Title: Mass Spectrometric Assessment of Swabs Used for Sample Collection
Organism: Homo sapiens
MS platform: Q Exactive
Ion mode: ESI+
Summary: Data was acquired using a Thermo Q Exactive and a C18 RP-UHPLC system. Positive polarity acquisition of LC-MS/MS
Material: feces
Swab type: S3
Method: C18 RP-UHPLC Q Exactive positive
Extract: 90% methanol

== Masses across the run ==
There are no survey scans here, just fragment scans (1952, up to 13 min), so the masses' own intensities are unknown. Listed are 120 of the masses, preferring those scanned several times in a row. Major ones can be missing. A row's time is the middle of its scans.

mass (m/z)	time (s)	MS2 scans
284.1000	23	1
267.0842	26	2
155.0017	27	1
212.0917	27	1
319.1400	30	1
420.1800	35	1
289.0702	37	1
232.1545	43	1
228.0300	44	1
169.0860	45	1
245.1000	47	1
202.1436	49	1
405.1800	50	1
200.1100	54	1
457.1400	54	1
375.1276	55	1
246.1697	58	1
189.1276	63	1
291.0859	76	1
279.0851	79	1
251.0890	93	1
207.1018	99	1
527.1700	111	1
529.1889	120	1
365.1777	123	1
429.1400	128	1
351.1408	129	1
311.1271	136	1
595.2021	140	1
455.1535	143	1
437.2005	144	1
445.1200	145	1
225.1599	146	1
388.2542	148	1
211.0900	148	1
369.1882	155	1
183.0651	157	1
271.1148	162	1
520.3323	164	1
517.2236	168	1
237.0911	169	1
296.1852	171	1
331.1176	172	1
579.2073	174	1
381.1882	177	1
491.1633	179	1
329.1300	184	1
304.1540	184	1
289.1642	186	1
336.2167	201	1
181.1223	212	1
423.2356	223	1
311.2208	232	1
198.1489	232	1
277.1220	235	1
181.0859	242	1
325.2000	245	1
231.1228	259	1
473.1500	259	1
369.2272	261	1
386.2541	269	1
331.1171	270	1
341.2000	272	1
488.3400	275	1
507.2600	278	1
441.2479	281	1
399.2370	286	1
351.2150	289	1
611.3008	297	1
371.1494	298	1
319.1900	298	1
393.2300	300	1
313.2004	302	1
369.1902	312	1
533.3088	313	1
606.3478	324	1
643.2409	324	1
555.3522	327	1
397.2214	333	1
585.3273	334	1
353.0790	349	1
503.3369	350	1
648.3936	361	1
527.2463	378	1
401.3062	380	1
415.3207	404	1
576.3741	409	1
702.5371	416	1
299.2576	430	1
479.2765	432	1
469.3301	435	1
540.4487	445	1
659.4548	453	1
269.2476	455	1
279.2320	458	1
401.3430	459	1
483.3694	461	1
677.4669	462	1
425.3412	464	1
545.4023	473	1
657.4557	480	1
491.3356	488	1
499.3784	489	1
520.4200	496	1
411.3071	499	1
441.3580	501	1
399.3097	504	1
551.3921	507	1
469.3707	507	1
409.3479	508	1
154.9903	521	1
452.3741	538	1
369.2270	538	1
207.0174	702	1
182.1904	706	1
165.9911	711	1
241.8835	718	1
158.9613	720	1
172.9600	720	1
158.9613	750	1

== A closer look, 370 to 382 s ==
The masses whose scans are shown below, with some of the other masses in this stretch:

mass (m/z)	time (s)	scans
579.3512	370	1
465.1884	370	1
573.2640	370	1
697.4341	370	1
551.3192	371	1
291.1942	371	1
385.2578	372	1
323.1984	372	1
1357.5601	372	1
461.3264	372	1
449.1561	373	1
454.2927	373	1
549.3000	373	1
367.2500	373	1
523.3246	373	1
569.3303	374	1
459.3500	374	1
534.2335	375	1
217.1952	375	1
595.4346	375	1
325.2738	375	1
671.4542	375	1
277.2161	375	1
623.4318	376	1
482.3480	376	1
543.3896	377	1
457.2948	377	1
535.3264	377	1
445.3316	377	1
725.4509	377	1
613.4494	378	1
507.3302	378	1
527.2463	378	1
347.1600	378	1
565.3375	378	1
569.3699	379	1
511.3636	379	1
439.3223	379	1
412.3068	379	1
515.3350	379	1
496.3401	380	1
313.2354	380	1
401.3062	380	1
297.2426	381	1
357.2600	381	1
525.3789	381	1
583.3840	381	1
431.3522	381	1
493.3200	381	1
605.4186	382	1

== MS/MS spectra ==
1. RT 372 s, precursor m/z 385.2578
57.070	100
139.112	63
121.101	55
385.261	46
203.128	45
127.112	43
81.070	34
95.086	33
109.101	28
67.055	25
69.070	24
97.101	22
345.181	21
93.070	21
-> Best ion formula, uncertain: C21H37O6+. (p = 0.67).
Peak formulas, by exact mass:
- 57.070 = C4H9+
- 67.055 = C5H7+
- 69.070 = C5H9+
- 81.070 = C6H9+
- 93.070 = C7H9+
- 95.086 = C7H11+
- 97.101 = C7H13+
- 109.101 = C8H13+
- 127.112 = C8H15O+
- 139.112 = C9H15O+
- 203.128 = C10H19O4+
- 385.261 = C21H37O6+ precursor

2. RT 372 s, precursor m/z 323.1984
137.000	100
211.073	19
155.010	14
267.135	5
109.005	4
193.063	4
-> Likely butyl 3-dibutoxyphosphorylpropanoate, CCCCOC(=O)CCP(=O)(OCCCC)OCCCC (C15H31O5P, [M+H]+). (p = 0.73). Class: Organic phosphonic acids and derivatives.
Chance of each structure for C15H31O5P [M+H]+:
- butyl 3-dibutoxyphosphorylpropanoate, CCCCOC(=O)CCP(=O)(OCCCC)OCCCC 0.73
- other 0.27
Peak formulas, by exact mass:
- 137.000 = C3H6O4P+
- 155.010 = C3H8O5P+
- 211.073 = C7H16O5P+
- 267.135 = C11H24O5P+ (loss of C4H8)

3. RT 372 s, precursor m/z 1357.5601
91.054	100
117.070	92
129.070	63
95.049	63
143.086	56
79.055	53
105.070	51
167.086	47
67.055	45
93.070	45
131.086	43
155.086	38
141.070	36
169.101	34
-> Fragments with one fitting formula: 169.101 C13H13+, 155.086 C12H11+, 143.086 C11H11+, 141.070 C11H9+, 131.086 C10H11+, 129.070 C10H9+, 117.070 C9H9+, 105.070 C8H9+, 95.049 C6H7O+, 93.070 C7H9+, 91.054 C7H7+, 79.055 C6H7+, 67.055 C5H7+. Possible markers: 91.054 (benzyl or tropylium).

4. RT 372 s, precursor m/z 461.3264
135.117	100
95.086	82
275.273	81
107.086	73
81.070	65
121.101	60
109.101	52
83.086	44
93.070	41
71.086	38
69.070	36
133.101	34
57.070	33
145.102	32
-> The ion is best explained as C28H45O5+.
Peak formulas, by exact mass:
- 57.070 = C4H9+
- 69.070 = C5H9+
- 71.086 = C5H11+
- 81.070 = C6H9+
- 83.086 = C6H11+
- 93.070 = C7H9+
- 95.086 = C7H11+
- 107.086 = C8H11+
- 109.101 = C8H13+
- 135.117 = C10H15+
- 145.102 = C11H13+
- 275.273 = C20H35+

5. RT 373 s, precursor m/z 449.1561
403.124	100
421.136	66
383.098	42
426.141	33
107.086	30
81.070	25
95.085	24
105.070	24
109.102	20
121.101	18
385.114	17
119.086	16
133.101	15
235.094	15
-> Best ion formula, uncertain: C24H26NaO7+. (p = 0.57).
Peak formulas, by exact mass:
- 81.070 = C6H9+
- 95.085 = C7H11+
- 105.070 = C8H9+
- 107.086 = C8H11+
- 109.102 = C8H13+
- 119.086 = C9H11+
- 235.094 = C11H16NaO4+

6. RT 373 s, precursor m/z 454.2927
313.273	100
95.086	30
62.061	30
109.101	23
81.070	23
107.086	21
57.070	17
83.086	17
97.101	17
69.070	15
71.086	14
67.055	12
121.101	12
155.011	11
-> [M+H]+ of LPE 16:0, C21H44NO7P (rule-based lipid annotation).
Peak formulas, by exact mass:
- 57.070 = C4H9+
- 62.061 = C2H8NO+
- 67.055 = C5H7+
- 69.070 = C5H9+
- 71.086 = C5H11+
- 81.070 = C6H9+
- 83.086 = C6H11+
- 95.086 = C7H11+
- 97.101 = C7H13+
- 107.086 = C8H11+
- 109.101 = C8H13+
- 155.011 = C3H8O5P+
- 313.273 = C19H37O3+

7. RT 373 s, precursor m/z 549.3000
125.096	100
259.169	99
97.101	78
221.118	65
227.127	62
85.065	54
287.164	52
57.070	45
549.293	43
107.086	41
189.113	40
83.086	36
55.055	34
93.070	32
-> Formula candidates: C37H41O4+, score 0.72. If right, neutral C37H40O4, [M+H]+. Assuming C37H41O4+: peaks explained: 287.164 C18H23O3+, 259.169 C17H23O2+, 227.127 C12H19O4+, 221.118 C13H17O3+, 189.113 C9H17O4+, 107.086 C8H11+, 97.101 C7H13+, 93.070 C7H9+, 85.065 C5H9O+, 83.086 C6H11+, 57.070 C4H9+, 55.055 C4H7+.

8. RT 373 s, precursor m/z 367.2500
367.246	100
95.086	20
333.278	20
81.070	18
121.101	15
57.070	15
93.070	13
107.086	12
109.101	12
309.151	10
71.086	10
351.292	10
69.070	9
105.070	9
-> Fragments with one fitting formula: 109.101 C8H13+, 107.086 C8H11+, 105.070 C8H9+, 95.086 C7H11+, 93.070 C7H9+, 81.070 C6H9+, 71.086 C5H11+, 69.070 C5H9+, 57.070 C4H9+.

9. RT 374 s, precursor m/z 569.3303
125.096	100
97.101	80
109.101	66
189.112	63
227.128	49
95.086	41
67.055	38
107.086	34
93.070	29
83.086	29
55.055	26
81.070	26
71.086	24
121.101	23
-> Best ion formula, uncertain: C28H50NaO10+. This spectrum alone may not be enough to confirm it. (p = 0.65).
Peak formulas, by exact mass:
- 55.055 = C4H7+
- 67.055 = C5H7+
- 71.086 = C5H11+
- 81.070 = C6H9+
- 83.086 = C6H11+
- 93.070 = C7H9+
- 95.086 = C7H11+
- 97.101 = C7H13+
- 107.086 = C8H11+
- 109.101 = C8H13+
- 189.112 = C9H17O4+
- 227.128 = C12H19O4+

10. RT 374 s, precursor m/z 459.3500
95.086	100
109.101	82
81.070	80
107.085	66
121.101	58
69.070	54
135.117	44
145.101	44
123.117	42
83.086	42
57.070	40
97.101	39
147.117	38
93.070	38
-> Fragments with one fitting formula: 147.117 C11H15+, 145.101 C11H13+, 135.117 C10H15+, 123.117 C9H15+, 109.101 C8H13+, 107.085 C8H11+, 97.101 C7H13+, 95.086 C7H11+, 93.070 C7H9+, 83.086 C6H11+, 81.070 C6H9+, 69.070 C5H9+, 57.070 C4H9+.

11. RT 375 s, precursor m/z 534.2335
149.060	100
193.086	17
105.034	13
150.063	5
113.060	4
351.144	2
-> Likely formula C27H32O10 ([M+NH4]+, ion C27H36NO10+). (p = 0.97). Class: Benzene and substituted derivatives.
Chance of each structure for C27H32O10 [M+NH4]+:
- O=C(CCCC(=O)OCCOCCOC(=O)c1ccccc1)OCCOCCOC(=O)c1ccccc1 (in silico) 0.20
- other 0.80
Peak formulas, by exact mass:
- 105.034 = C7H5O+
- 113.060 = C6H9O2+
- 149.060 = C9H9O2+
- 193.086 = C11H13O3+

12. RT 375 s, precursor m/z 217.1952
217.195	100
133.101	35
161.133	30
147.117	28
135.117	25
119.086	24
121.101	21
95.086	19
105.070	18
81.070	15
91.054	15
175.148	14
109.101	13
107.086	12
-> Composition C16H25+; not identified further. (p = 1.00).
Peak formulas, by exact mass:
- 81.070 = C6H9+
- 91.054 = C7H7+
- 95.086 = C7H11+
- 105.070 = C8H9+
- 107.086 = C8H11+
- 109.101 = C8H13+
- 119.086 = C9H11+ (loss of C7H14)
- 135.117 = C10H15+ (loss of C6H10)
- 147.117 = C11H15+ (loss of C5H10)
- 161.133 = C12H17+ (loss of C4H8)
- 175.148 = C13H19+ (loss of C3H6)
- 217.195 = C16H25+ precursor

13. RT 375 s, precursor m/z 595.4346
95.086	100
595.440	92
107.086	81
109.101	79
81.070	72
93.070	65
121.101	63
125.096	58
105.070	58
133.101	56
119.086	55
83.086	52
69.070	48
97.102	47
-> Formula candidates: C38H59O5+, score 0.76. Assuming C38H59O5+: peaks explained: 119.086 C9H11+, 109.101 C8H13+, 107.086 C8H11+, 105.070 C8H9+, 97.102 C7H13+, 95.086 C7H11+, 93.070 C7H9+, 83.086 C6H11+, 81.070 C6H9+, 69.070 C5H9+.

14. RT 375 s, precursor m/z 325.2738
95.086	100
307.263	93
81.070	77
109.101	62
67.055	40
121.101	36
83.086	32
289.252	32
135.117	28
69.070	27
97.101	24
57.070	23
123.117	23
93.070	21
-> Composition C20H37O3+; not identified further. (p = 1.00).
Peak formulas, by exact mass:
- 57.070 = C4H9+
- 67.055 = C5H7+
- 69.070 = C5H9+
- 81.070 = C6H9+
- 83.086 = C6H11+
- 93.070 = C7H9+
- 95.086 = C7H11+
- 97.101 = C7H13+
- 109.101 = C8H13+
- 123.117 = C9H15+
- 135.117 = C10H15+
- 289.252 = C20H33O+ (loss of 2 H2O)
- 307.263 = C20H35O2+ (loss of H2O)

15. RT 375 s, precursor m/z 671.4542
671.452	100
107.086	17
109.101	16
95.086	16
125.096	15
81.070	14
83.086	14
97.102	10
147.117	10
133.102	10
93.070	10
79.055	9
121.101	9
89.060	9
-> Fragments with one fitting formula: 147.117 C11H15+, 109.101 C8H13+, 107.086 C8H11+, 97.102 C7H13+, 95.086 C7H11+, 93.070 C7H9+, 89.060 C4H9O2+, 83.086 C6H11+, 81.070 C6H9+, 79.055 C6H7+. Possible markers: 89.060 (polyethylene glycol unit). Formula candidates: C40H63O8+, score 0.19.

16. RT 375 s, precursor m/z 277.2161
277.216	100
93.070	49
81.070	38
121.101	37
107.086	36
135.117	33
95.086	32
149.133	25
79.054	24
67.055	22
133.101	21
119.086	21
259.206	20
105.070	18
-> Composition C18H29O2+; not identified further. (p = 1.00).
Peak formulas, by exact mass:
- 67.055 = C5H7+
- 79.054 = C6H7+
- 81.070 = C6H9+
- 93.070 = C7H9+
- 95.086 = C7H11+
- 105.070 = C8H9+
- 107.086 = C8H11+
- 119.086 = C9H11+
- 135.117 = C10H15+
- 149.133 = C11H17+
- 259.206 = C18H27O+ (loss of H2O)
- 277.216 = C18H29O2+ precursor

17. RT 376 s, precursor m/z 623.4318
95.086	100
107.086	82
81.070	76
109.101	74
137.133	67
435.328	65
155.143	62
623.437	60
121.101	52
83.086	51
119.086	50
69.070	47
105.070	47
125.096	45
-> Fragments with one fitting formula: 155.143 C10H19O+, 137.133 C10H17+, 119.086 C9H11+, 109.101 C8H13+, 107.086 C8H11+, 105.070 C8H9+, 95.086 C7H11+, 83.086 C6H11+, 81.070 C6H9+, 69.070 C5H9+. Formula candidates: C39H59O6+, score 0.33.

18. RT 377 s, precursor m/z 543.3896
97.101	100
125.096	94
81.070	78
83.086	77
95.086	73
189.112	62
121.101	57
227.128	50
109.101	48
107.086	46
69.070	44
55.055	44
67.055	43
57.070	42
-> Best ion formula, uncertain: C30H55O8+. (p = 0.56).
Peak formulas, by exact mass:
- 55.055 = C4H7+
- 57.070 = C4H9+
- 67.055 = C5H7+
- 69.070 = C5H9+
- 81.070 = C6H9+
- 83.086 = C6H11+
- 95.086 = C7H11+
- 97.101 = C7H13+
- 107.086 = C8H11+
- 109.101 = C8H13+
- 189.112 = C9H17O4+
- 227.128 = C12H19O4+

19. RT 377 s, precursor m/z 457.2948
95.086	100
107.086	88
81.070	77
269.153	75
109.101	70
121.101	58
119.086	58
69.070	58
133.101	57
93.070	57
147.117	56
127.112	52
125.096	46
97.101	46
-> Best ion formula, uncertain: C28H41O5+. (p = 0.82).
Peak formulas, by exact mass:
- 69.070 = C5H9+
- 81.070 = C6H9+
- 93.070 = C7H9+
- 95.086 = C7H11+
- 97.101 = C7H13+
- 107.086 = C8H11+
- 109.101 = C8H13+
- 119.086 = C9H11+
- 127.112 = C8H15O+
- 147.117 = C11H15+
- 269.153 = C18H21O2+

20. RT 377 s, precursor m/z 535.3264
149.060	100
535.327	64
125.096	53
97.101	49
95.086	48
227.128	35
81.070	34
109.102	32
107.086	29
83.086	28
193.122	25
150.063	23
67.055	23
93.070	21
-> Formula candidates: C30H47O8+, score 0.86. Assuming C30H47O8+: fragments: 227.128 C12H19O4+, 193.122 C12H17O2+, 149.060 C9H9O2+, 109.102 C8H13+, 107.086 C8H11+, 97.101 C7H13+, 95.086 C7H11+, 93.070 C7H9+, 83.086 C6H11+, 81.070 C6H9+, 67.055 C5H7+.

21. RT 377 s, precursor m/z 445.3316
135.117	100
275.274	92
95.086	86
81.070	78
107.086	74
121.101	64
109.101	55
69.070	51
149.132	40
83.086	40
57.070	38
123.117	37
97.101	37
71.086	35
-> Composition C28H45O4+; not identified further. (p = 0.99).
Peak formulas, by exact mass:
- 57.070 = C4H9+
- 69.070 = C5H9+
- 71.086 = C5H11+
- 81.070 = C6H9+
- 83.086 = C6H11+
- 95.086 = C7H11+
- 97.101 = C7H13+
- 107.086 = C8H11+
- 109.101 = C8H13+
- 123.117 = C9H15+
- 135.117 = C10H15+
- 149.132 = C11H17+
- 275.274 = C20H35+

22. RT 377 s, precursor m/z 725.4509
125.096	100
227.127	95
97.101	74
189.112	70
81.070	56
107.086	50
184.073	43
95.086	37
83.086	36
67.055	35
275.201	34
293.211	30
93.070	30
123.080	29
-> Fragments with one fitting formula: 123.080 C8H11O+, 107.086 C8H11+, 97.101 C7H13+, 95.086 C7H11+, 93.070 C7H9+, 83.086 C6H11+, 81.070 C6H9+, 67.055 C5H7+.

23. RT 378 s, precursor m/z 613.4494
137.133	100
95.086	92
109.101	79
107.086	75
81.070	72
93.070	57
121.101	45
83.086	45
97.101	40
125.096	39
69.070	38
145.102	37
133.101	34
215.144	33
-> Best ion formula, uncertain: C38H61O6+. (p = 0.56).
Peak formulas, by exact mass:
- 69.070 = C5H9+
- 81.070 = C6H9+
- 83.086 = C6H11+
- 93.070 = C7H9+
- 95.086 = C7H11+
- 97.101 = C7H13+
- 107.086 = C8H11+
- 109.101 = C8H13+
- 137.133 = C10H17+
- 145.102 = C11H13+
- 215.144 = C15H19O+

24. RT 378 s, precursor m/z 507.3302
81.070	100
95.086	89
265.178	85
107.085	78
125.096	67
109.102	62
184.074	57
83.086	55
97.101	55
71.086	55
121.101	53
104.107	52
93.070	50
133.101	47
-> Fragments with one fitting formula: 109.102 C8H13+, 107.085 C8H11+, 104.107 C5H14NO+, 97.101 C7H13+, 95.086 C7H11+, 93.070 C7H9+, 83.086 C6H11+, 81.070 C6H9+, 71.086 C5H11+. Possible markers: 104.107 (choline).

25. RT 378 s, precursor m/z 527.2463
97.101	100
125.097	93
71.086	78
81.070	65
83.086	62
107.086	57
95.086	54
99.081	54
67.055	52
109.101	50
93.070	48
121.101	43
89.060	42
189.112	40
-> Fragments with one fitting formula: 109.101 C8H13+, 107.086 C8H11+, 99.081 C6H11O+, 97.101 C7H13+, 95.086 C7H11+, 93.070 C7H9+, 89.060 C4H9O2+, 83.086 C6H11+, 81.070 C6H9+, 71.086 C5H11+, 67.055 C5H7+. Possible markers: 89.060 (polyethylene glycol unit). Formula candidates: C26H39O11+, score 0.22; C24H40NaO11+, score 0.17.

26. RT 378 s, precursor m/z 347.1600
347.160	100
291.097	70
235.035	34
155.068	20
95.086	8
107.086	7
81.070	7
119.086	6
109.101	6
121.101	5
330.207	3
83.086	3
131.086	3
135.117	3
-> Likely formula C14H29O6P ([M+Na]+, ion C14H29NaO6P+). (p = 0.91).
Chance of each structure for C14H29O6P [M+Na]+:
- CCCCOC(=O)COP(=O)(OCCCC)OCCCC (in silico) 0.17
- other 0.83
Peak formulas, by exact mass:
- 81.070 = C6H9+
- 83.086 = C6H11+
- 95.086 = C7H11+
- 107.086 = C8H11+
- 109.101 = C8H13+
- 119.086 = C9H11+
- 131.086 = C10H11+
- 135.117 = C10H15+
- 155.068 = C6H12NaO3+
- 235.035 = C6H13NaO6P+
- 291.097 = C10H21NaO6P+ (loss of C4H8)
- 347.160 = C14H29NaO6P+ precursor

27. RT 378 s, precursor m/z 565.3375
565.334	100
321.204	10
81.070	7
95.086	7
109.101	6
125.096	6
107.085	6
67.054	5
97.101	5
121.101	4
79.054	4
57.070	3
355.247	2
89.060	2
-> Fragments with one fitting formula: 109.101 C8H13+, 107.085 C8H11+, 97.101 C7H13+, 95.086 C7H11+, 89.060 C4H9O2+, 81.070 C6H9+, 79.054 C6H7+, 67.054 C5H7+, 57.070 C4H9+. Possible markers: 89.060 (polyethylene glycol unit).

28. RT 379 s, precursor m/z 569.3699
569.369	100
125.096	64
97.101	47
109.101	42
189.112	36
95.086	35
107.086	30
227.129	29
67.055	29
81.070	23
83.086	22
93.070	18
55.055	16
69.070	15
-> Fragments with one fitting formula: 109.101 C8H13+, 107.086 C8H11+, 97.101 C7H13+, 95.086 C7H11+, 93.070 C7H9+, 83.086 C6H11+, 81.070 C6H9+, 69.070 C5H9+, 67.055 C5H7+, 55.055 C4H7+. Formula candidates: C31H53O9+, score 0.27.

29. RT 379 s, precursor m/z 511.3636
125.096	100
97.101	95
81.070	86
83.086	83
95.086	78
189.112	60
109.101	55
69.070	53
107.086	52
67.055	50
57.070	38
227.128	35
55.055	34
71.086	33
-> Formula candidates: C29H51O7+, score 0.62. If right, neutral C29H50O7, [M+H]+. Assuming C29H51O7+: peaks explained: 227.128 C12H19O4+, 189.112 C9H17O4+, 109.101 C8H13+, 107.086 C8H11+, 97.101 C7H13+, 95.086 C7H11+, 83.086 C6H11+, 81.070 C6H9+, 71.086 C5H11+, 69.070 C5H9+, 67.055 C5H7+, 57.070 C4H9+, 55.055 C4H7+.

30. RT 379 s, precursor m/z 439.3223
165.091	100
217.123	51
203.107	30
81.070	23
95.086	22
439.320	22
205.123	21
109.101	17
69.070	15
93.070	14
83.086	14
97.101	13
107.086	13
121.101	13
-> Best ion formula, uncertain: C29H43O3+. (p = 0.77). Class: Prenol lipids.
Peak formulas, by exact mass:
- 69.070 = C5H9+
- 81.070 = C6H9+
- 83.086 = C6H11+
- 93.070 = C7H9+
- 95.086 = C7H11+
- 97.101 = C7H13+
- 107.086 = C8H11+
- 109.101 = C8H13+
- 165.091 = C10H13O2+
- 203.107 = C13H15O2+
- 205.123 = C13H17O2+
- 217.123 = C14H17O2+
- 439.320 = C29H43O3+ precursor

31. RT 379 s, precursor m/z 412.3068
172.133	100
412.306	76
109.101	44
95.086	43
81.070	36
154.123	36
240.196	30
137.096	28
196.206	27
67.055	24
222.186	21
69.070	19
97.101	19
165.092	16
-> Formula candidates: C23H42NO5+, score 0.88. If right, neutral C23H41NO5, [M+H]+. Assuming C23H42NO5+: assigned product ions: 240.196 C14H26NO2+, 222.186 C14H24NO+, 196.206 C13H26N+, 172.133 C9H18NO2+, 165.092 C10H13O2+, 154.123 C9H16NO+, 137.096 C9H13O+, 109.101 C8H13+, 97.101 C7H13+, 95.086 C7H11+, 81.070 C6H9+, 69.070 C5H9+, 67.055 C5H7+.

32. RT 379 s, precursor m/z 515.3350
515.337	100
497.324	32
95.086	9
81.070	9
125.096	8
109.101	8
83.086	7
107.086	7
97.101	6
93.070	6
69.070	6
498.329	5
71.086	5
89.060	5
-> Precursor loses H2O to 497.324. Fragments with one fitting formula: 109.101 C8H13+, 107.086 C8H11+, 97.101 C7H13+, 95.086 C7H11+, 93.070 C7H9+, 89.060 C4H9O2+, 83.086 C6H11+, 81.070 C6H9+, 71.086 C5H11+, 69.070 C5H9+. Formula candidates: C29H48NaO6+, score 0.45; C26H52KO7+, score 0.12.

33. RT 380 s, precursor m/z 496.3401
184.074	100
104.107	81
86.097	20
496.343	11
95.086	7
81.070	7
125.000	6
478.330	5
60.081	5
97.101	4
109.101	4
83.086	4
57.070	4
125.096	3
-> lysophosphatidylcholine; LPC 16:0; C24H50NO7P; [M+H]+. The spectrum gives chain length, not branching or attachment site.
Peak formulas, by exact mass:
- 60.081 = C3H10N+
- 81.070 = C6H9+
- 86.097 = C5H12N+
- 95.086 = C7H11+
- 97.101 = C7H13+
- 104.107 = C5H14NO+
- 109.101 = C8H13+
- 125.000 = C2H6O4P+
- 184.074 = C5H15NO4P+
- 478.330 = C24H49NO6P+ (loss of H2O)
- 496.343 = C24H51NO7P+ precursor

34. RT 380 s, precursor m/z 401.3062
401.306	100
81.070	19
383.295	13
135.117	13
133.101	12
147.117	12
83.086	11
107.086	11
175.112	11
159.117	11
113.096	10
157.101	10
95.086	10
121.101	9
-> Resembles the [M+H-H2O]+ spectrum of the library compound (CCOC(=O)CCC(C)C1CCC2C3CCC4CC(O)CCC4(C)C3CC(O)C12C, m/z 403.3207); the precursor differs by -H2. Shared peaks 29, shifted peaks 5. That gives C26H41O3+. The scaffold is a hypothesis.
Peak formulas, by exact mass:
- 81.070 = C6H9+
- 83.086 = C6H11+
- 95.086 = C7H11+
- 107.086 = C8H11+
- 135.117 = C10H15+
- 147.117 = C11H15+
- 157.101 = C12H13+
- 159.117 = C12H15+
- 175.112 = C12H15O+
- 383.295 = C26H39O2+ (loss of H2O)
- 401.306 = C26H41O3+ precursor

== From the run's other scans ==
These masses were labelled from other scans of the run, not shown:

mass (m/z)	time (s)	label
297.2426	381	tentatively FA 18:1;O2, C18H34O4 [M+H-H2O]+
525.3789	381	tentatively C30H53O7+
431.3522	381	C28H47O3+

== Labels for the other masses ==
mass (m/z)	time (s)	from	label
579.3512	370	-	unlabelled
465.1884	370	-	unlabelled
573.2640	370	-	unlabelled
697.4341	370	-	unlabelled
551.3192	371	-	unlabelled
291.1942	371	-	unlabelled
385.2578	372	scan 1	tentatively C21H37O6+
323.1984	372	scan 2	likely butyl 3-dibutoxyphosphorylpropanoate, C15H31O5P [M+H]+, usually a lab contaminant
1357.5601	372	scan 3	unlabelled
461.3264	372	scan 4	C28H45O5+
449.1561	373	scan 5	tentatively C24H26NaO7+
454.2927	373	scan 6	LPE 16:0, C21H44NO7P [M+H]+
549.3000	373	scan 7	unlabelled
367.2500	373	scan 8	unlabelled
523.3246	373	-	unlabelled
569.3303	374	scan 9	tentatively C28H50NaO10+
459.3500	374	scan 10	unlabelled
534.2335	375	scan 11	probably C27H32O10 [M+NH4]+
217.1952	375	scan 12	C16H25+
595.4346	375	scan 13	unlabelled
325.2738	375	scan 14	C20H37O3+
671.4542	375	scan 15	unlabelled
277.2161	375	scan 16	C18H29O2+
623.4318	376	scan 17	unlabelled
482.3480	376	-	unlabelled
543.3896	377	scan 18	tentatively C30H55O8+
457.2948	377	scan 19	tentatively C28H41O5+
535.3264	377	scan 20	unlabelled
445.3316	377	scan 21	C28H45O4+
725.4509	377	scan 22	unlabelled
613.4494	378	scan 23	tentatively C38H61O6+
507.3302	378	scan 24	unlabelled
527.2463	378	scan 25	unlabelled
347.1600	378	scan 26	probably C14H29O6P [M+Na]+
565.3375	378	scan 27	unlabelled
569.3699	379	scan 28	unlabelled
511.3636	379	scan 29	unlabelled
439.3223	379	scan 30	tentatively C29H43O3+
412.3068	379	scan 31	unlabelled
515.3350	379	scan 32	unlabelled
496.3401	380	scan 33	LPC 16:0, C24H50NO7P [M+H]+
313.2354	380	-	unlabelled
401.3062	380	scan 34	C26H41O3+
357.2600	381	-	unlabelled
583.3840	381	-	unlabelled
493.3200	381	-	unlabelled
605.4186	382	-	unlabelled